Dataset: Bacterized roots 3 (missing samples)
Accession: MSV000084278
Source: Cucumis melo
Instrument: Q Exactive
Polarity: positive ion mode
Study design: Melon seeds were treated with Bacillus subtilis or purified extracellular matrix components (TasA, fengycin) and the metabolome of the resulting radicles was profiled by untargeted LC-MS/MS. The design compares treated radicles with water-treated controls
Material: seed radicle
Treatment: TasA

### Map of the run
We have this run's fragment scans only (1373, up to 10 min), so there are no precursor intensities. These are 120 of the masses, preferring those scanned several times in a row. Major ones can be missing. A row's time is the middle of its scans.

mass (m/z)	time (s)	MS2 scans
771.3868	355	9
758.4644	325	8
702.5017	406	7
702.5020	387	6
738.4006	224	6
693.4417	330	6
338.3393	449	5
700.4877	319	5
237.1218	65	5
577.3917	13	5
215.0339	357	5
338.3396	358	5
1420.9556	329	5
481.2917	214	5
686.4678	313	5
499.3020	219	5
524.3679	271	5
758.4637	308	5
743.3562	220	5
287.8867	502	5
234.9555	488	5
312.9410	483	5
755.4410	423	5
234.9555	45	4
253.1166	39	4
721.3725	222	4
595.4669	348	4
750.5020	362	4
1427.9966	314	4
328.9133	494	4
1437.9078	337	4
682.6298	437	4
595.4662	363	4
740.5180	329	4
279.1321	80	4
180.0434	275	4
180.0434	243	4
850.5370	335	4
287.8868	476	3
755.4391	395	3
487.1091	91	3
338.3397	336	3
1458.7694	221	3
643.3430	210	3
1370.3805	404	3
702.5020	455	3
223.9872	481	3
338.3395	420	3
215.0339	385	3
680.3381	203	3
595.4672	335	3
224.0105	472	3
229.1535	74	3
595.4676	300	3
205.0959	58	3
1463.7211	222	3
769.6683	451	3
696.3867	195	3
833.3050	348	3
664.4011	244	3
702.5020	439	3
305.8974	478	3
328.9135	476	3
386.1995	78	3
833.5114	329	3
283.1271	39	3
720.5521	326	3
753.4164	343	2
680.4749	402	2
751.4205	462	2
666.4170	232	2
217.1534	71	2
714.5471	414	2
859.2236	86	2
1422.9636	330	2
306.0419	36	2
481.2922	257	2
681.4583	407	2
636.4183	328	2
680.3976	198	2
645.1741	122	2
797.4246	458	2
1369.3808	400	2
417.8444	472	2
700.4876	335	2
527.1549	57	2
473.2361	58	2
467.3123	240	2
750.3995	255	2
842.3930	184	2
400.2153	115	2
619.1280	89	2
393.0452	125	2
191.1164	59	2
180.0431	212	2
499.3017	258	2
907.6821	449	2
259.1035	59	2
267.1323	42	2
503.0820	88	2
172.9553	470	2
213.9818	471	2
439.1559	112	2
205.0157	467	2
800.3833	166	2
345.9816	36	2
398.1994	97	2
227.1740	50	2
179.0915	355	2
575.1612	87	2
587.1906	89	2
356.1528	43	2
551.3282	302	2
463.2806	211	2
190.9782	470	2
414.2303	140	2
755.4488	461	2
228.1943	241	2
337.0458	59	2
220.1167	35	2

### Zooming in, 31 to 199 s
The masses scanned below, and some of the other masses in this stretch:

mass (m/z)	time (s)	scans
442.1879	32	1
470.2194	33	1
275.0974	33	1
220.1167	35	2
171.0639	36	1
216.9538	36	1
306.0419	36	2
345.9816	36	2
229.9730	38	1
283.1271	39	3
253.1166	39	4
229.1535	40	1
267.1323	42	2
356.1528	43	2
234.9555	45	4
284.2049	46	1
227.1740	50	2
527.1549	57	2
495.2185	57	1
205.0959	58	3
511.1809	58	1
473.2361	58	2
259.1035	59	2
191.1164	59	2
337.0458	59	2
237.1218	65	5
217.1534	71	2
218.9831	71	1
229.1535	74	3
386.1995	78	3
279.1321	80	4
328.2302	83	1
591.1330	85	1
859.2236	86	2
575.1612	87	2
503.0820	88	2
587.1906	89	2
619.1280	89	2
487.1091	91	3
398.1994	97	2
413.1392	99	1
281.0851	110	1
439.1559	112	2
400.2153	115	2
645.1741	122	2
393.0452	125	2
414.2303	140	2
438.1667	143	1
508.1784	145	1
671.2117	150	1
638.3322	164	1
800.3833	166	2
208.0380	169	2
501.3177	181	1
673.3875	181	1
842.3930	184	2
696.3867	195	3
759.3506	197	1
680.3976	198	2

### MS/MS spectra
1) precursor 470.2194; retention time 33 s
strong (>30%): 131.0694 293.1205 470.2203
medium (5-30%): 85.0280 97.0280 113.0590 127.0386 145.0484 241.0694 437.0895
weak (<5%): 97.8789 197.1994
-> Ion C19H36NO12+, likely [M+NH4]+ of C19H32O12; structure open.

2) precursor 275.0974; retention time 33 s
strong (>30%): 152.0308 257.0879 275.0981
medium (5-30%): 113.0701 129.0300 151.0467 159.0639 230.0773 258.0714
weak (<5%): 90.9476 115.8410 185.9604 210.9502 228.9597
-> Precursor loses H2O to 257.0879, CH3NO to 230.0773. Assigned ions: 257.0879 C12H14N2NaO3+, 152.0308 C5H7NNaO3+, 151.0467 C5H8N2NaO2+, 129.0300 C7H6NaO+. Best ion formula, uncertain: C12H16N2NaO4+.
Chance of each structure for C12H16N2O4 [M+Na]+: 21% NC(CCC(=O)NCc1ccccc1O)C(=O)O | 10% NC(CCC(=O)NCc1ccc(O)cc1)C(=O)O | 69% none of these

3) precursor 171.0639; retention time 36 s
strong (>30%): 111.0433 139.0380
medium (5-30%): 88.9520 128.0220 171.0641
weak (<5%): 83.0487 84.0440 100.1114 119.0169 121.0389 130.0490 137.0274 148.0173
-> Precursor loses CH4O to 139.0380, C2H4O2 to 111.0433. Ion C8H11O4+, likely [M+H]+ of C8H10O4; structure open. This scan alone may not settle the call.

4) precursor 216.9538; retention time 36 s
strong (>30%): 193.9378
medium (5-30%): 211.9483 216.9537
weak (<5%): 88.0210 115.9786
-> Likely inorganic or metal-containing ion.

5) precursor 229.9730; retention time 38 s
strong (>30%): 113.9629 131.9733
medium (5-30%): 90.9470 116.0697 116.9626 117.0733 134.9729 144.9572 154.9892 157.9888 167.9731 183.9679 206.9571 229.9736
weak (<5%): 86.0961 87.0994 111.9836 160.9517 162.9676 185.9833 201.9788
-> Likely inorganic or metal-containing ion.

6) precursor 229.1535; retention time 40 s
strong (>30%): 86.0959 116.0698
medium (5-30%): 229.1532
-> Tentatively H-Ile-Pro-OH, CCC(C)C(N)C(=O)N1CCCC1C(=O)O or a related isomer (C11H20N2O3, [M+H]+).
Chance of each structure for C11H20N2O3 [M+H]+: 35% H-Ile-Pro-OH, CCC(C)C(N)C(=O)N1CCCC1C(=O)O | 10% Leucylproline, CC(C)CC(N)C(=O)N1CCCC1C(=O)O | 55% none of these

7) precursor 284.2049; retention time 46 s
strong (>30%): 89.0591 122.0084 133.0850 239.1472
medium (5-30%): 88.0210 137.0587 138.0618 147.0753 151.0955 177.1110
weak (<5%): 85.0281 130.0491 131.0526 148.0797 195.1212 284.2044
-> Precursor loses C2H7N to 239.1472. Ion C12H30NO6+, likely [M+NH4]+ of C12H26O6; structure open. Class: Organooxygen compounds. This scan alone may not settle the call.
Chance of each structure for C12H26O6 [M+NH4]+: 49% 3,6,9,12,15-Pentaoxaheptadecan-1-ol, CCOCCOCCOCCOCCOCCO | 51% none of these

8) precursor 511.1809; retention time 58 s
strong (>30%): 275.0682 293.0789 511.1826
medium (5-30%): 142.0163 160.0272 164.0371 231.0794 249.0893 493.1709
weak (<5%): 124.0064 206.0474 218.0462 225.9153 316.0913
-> Tentative formulas, best first: C23H32N2O9P+, score 0.08. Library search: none.

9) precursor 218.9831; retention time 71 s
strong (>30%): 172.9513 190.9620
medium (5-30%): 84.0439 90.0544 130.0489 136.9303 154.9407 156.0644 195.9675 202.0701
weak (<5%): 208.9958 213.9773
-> Likely inorganic or metal-containing ion.

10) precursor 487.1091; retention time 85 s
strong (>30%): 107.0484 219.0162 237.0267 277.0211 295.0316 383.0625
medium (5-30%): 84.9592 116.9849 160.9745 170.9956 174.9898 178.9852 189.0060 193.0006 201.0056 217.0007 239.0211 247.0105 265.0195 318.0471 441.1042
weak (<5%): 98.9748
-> Low-mass fragments fit 107.0484 C7H7O+. Tentative formulas, best first: C18H23N4O10S+, score 0.21. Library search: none.

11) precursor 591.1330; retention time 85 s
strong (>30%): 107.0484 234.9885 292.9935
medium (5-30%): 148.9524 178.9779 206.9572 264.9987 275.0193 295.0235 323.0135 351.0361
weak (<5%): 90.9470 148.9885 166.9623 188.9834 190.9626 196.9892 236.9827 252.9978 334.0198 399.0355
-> Low-mass fragments fit 107.0484 C7H7O+. Tentative formulas, best first: C22H34NaO13P2+, score 0.14. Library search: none.

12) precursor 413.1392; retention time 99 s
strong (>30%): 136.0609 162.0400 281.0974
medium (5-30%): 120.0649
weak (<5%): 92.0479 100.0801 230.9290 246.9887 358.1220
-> Precursor loses C5H8O4 to 281.0974. Fragment formulas: 281.0974 C10H13N6O4+, 162.0400 C6H4N5O+, 136.0609 C5H6N5+, 120.0649 C4H10NO3+. Likely N6-Threonylcarbamoyladenosine, CC(O)C(NC(=O)Nc1ncnc2c1ncn2C1OC(CO)C(O)C1O)C(=O)O (C15H20N6O8, [M+H]+). Class: Purine nucleosides.
Chance of each structure for C15H20N6O8 [M+H]+: 76% N6-Threonylcarbamoyladenosine, CC(O)C(NC(=O)Nc1ncnc2c1ncn2C1OC(CO)C(O)C1O)C(=O)O | 24% none of these

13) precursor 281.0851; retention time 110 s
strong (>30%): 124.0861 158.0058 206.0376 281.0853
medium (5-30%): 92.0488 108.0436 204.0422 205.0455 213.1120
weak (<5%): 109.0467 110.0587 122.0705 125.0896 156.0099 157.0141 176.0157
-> Low-mass fragments fit 124.0861 C6H10N3+, 122.0705 C6H8N3+. No formula scored well. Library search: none.

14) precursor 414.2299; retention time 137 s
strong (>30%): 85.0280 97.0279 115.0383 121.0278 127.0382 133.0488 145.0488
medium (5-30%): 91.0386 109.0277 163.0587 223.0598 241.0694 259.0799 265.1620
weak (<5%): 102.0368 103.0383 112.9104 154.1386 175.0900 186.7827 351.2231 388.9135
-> Fragment formulas: 145.0488 C6H9O4+, 127.0382 C6H7O3+, 121.0278 C7H5O2+, 115.0383 C5H7O3+, 97.0279 C5H5O2+, 85.0280 C4H5O2+. Tentatively hexyl 6-O-pentopyranosylhexopyranoside, CCCCCCOC1OC(COC2OCC(O)C(O)C2O)C(O)C(O)C1O or a related isomer (C17H32O10, [M+NH4]+). Class: Fatty Acyls.
Chance of each structure for C17H32O10 [M+NH4]+: 42% hexyl 6-O-pentopyranosylhexopyranoside, CCCCCCOC1OC(COC2OCC(O)C(O)C2O)C(O)C(O)C1O | 9% 1-Hexanol arabinosylglucoside, CCCCCCOC1OC(COC2OC(CO)C(O)C2O)C(O)C(O)C1O | 49% none of these

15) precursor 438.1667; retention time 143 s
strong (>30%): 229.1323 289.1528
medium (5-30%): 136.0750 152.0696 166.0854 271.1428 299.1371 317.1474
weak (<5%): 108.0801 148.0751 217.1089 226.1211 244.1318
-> Tentative formulas, best first: C20H28N3O6S+, score 0.72. The first would be C20H27N3O6S as [M+H]+. Assuming C20H28N3O6S+: fragment formulas: 289.1528 C16H21N2O3+, 271.1428 C16H19N2O2+, 229.1323 C14H17N2O+. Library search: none.

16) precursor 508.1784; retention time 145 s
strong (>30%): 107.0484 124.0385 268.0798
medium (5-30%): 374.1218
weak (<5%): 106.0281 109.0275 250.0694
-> Ion C24H30NO11+, likely [M+H]+ of C24H29NO11; structure open. Class: Organooxygen compounds.

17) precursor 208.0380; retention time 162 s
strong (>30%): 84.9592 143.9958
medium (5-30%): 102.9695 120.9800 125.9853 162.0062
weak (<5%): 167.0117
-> Reads as calcium adduct ion (CaC7H10N3O2+).

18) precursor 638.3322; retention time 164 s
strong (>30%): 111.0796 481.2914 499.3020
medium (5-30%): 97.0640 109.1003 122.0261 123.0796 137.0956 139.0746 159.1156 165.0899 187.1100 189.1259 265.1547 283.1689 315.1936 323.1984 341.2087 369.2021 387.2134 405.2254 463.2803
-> Assigned product ions: 499.3020 C30H43O6+, 481.2914 C30H41O5+, 369.2021 C23H29O4+, 111.0796 C7H11O+. Best ion formula, uncertain: C33H52NO9S+.

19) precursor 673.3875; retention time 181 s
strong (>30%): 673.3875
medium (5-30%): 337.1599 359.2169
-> Assigned ions: 359.2169 C20H32NaO4+, 337.1599 C16H26NaO6+. Ion C36H58NaO10+, likely [M+Na]+ of C36H58O10; structure open. Class: Steroids and steroid derivatives.

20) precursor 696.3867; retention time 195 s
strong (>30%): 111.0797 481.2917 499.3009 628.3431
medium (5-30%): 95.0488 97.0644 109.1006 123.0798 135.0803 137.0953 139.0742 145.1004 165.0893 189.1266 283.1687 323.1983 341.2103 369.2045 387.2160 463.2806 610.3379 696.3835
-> Composition C36H58NO12+; not identified further. Class: Steroids and steroid derivatives.

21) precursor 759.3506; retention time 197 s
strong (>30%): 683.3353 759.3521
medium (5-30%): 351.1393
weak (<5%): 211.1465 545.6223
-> Ion C38H56NaO14+, likely [M+Na]+ of C38H56O14; structure open. Class: Steroids and steroid derivatives.
Chance of each structure for C38H56O14 [M+Na]+: 9% CC(C)(C=CC(=O)C(C)(O)C1C(O)CC2(C)C3CC=C4C(CC(OC5OC(CO)C(O)C(O)C5O)C(=O)C4(C)C)C3(C)C(=O)CC12C)OC(=O)CO (in silico) | 4% CC(=O)OC(C)(C)C=CC(=O)C(C)(O)C1C(O)CC2(C)C3CC=C4C(CC(OC5OC(CO)C(O)C(O)C5O)C(=O)C4(C)C)C3(CO)C(=O)CC12C | 87% none of these

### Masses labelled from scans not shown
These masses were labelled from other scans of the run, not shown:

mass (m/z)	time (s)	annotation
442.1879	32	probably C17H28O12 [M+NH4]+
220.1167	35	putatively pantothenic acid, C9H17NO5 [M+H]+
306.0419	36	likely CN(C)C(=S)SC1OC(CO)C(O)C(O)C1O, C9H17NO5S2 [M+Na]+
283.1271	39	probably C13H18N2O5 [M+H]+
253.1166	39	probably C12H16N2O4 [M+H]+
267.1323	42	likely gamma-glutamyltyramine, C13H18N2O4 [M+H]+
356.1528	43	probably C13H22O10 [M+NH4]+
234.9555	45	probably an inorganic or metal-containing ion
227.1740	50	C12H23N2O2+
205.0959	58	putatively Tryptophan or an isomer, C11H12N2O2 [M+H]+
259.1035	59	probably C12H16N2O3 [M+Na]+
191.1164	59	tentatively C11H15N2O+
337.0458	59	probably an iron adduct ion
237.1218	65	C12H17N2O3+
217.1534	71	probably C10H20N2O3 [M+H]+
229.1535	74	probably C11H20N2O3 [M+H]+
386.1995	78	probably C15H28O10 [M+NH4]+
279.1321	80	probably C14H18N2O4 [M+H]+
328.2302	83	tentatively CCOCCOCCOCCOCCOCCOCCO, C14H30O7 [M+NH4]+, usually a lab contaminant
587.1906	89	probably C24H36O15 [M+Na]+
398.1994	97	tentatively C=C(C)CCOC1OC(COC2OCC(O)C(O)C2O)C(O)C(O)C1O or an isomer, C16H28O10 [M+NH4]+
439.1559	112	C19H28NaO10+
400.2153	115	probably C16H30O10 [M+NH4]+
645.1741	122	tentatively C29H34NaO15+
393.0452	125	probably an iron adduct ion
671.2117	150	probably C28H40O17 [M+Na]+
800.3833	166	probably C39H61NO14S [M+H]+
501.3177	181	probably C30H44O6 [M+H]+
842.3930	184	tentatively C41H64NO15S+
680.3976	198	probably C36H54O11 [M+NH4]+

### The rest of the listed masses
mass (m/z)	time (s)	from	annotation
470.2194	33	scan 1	probably C19H32O12 [M+NH4]+
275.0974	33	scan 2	tentatively C12H16N2NaO4+
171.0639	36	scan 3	probably C8H10O4 [M+H]+
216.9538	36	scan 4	probably an inorganic or metal-containing ion
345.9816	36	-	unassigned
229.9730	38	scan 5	probably an inorganic or metal-containing ion
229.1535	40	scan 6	tentatively H-Ile-Pro-OH or an isomer, C11H20N2O3 [M+H]+
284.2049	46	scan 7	probably C12H26O6 [M+NH4]+
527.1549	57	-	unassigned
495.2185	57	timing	probably [2M+Na]+ of the molecule that gives 259.1035 (C12H16N2O3)
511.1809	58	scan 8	unassigned
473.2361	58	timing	probably [2M+H]+ of the molecule that gives 259.1035 (C12H16N2O3)
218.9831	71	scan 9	probably an inorganic or metal-containing ion
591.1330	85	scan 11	unassigned
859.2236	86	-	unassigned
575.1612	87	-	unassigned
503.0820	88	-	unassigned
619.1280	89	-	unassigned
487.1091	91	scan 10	unassigned
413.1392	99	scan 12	likely N6-Threonylcarbamoyladenosine, C15H20N6O8 [M+H]+
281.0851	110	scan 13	unassigned
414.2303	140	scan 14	tentatively hexyl 6-O-pentopyranosylhexopyranoside or an isomer, C17H32O10 [M+NH4]+
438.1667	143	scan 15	unassigned
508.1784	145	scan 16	probably C24H29NO11 [M+H]+
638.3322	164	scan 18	tentatively C33H52NO9S+
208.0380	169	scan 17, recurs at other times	probably a calcium adduct ion (perhaps background, or a peak's tail)
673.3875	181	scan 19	probably C36H58O10 [M+Na]+
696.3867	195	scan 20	C36H58NO12+
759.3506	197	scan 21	probably C38H56O14 [M+Na]+

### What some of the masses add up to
- At 59 s, 3 masses probably come from one molecule, C12H16N2O3: 259.1035 [M+Na]+, 473.2361 [2M+H]+ and 495.2185 [2M+Na]+.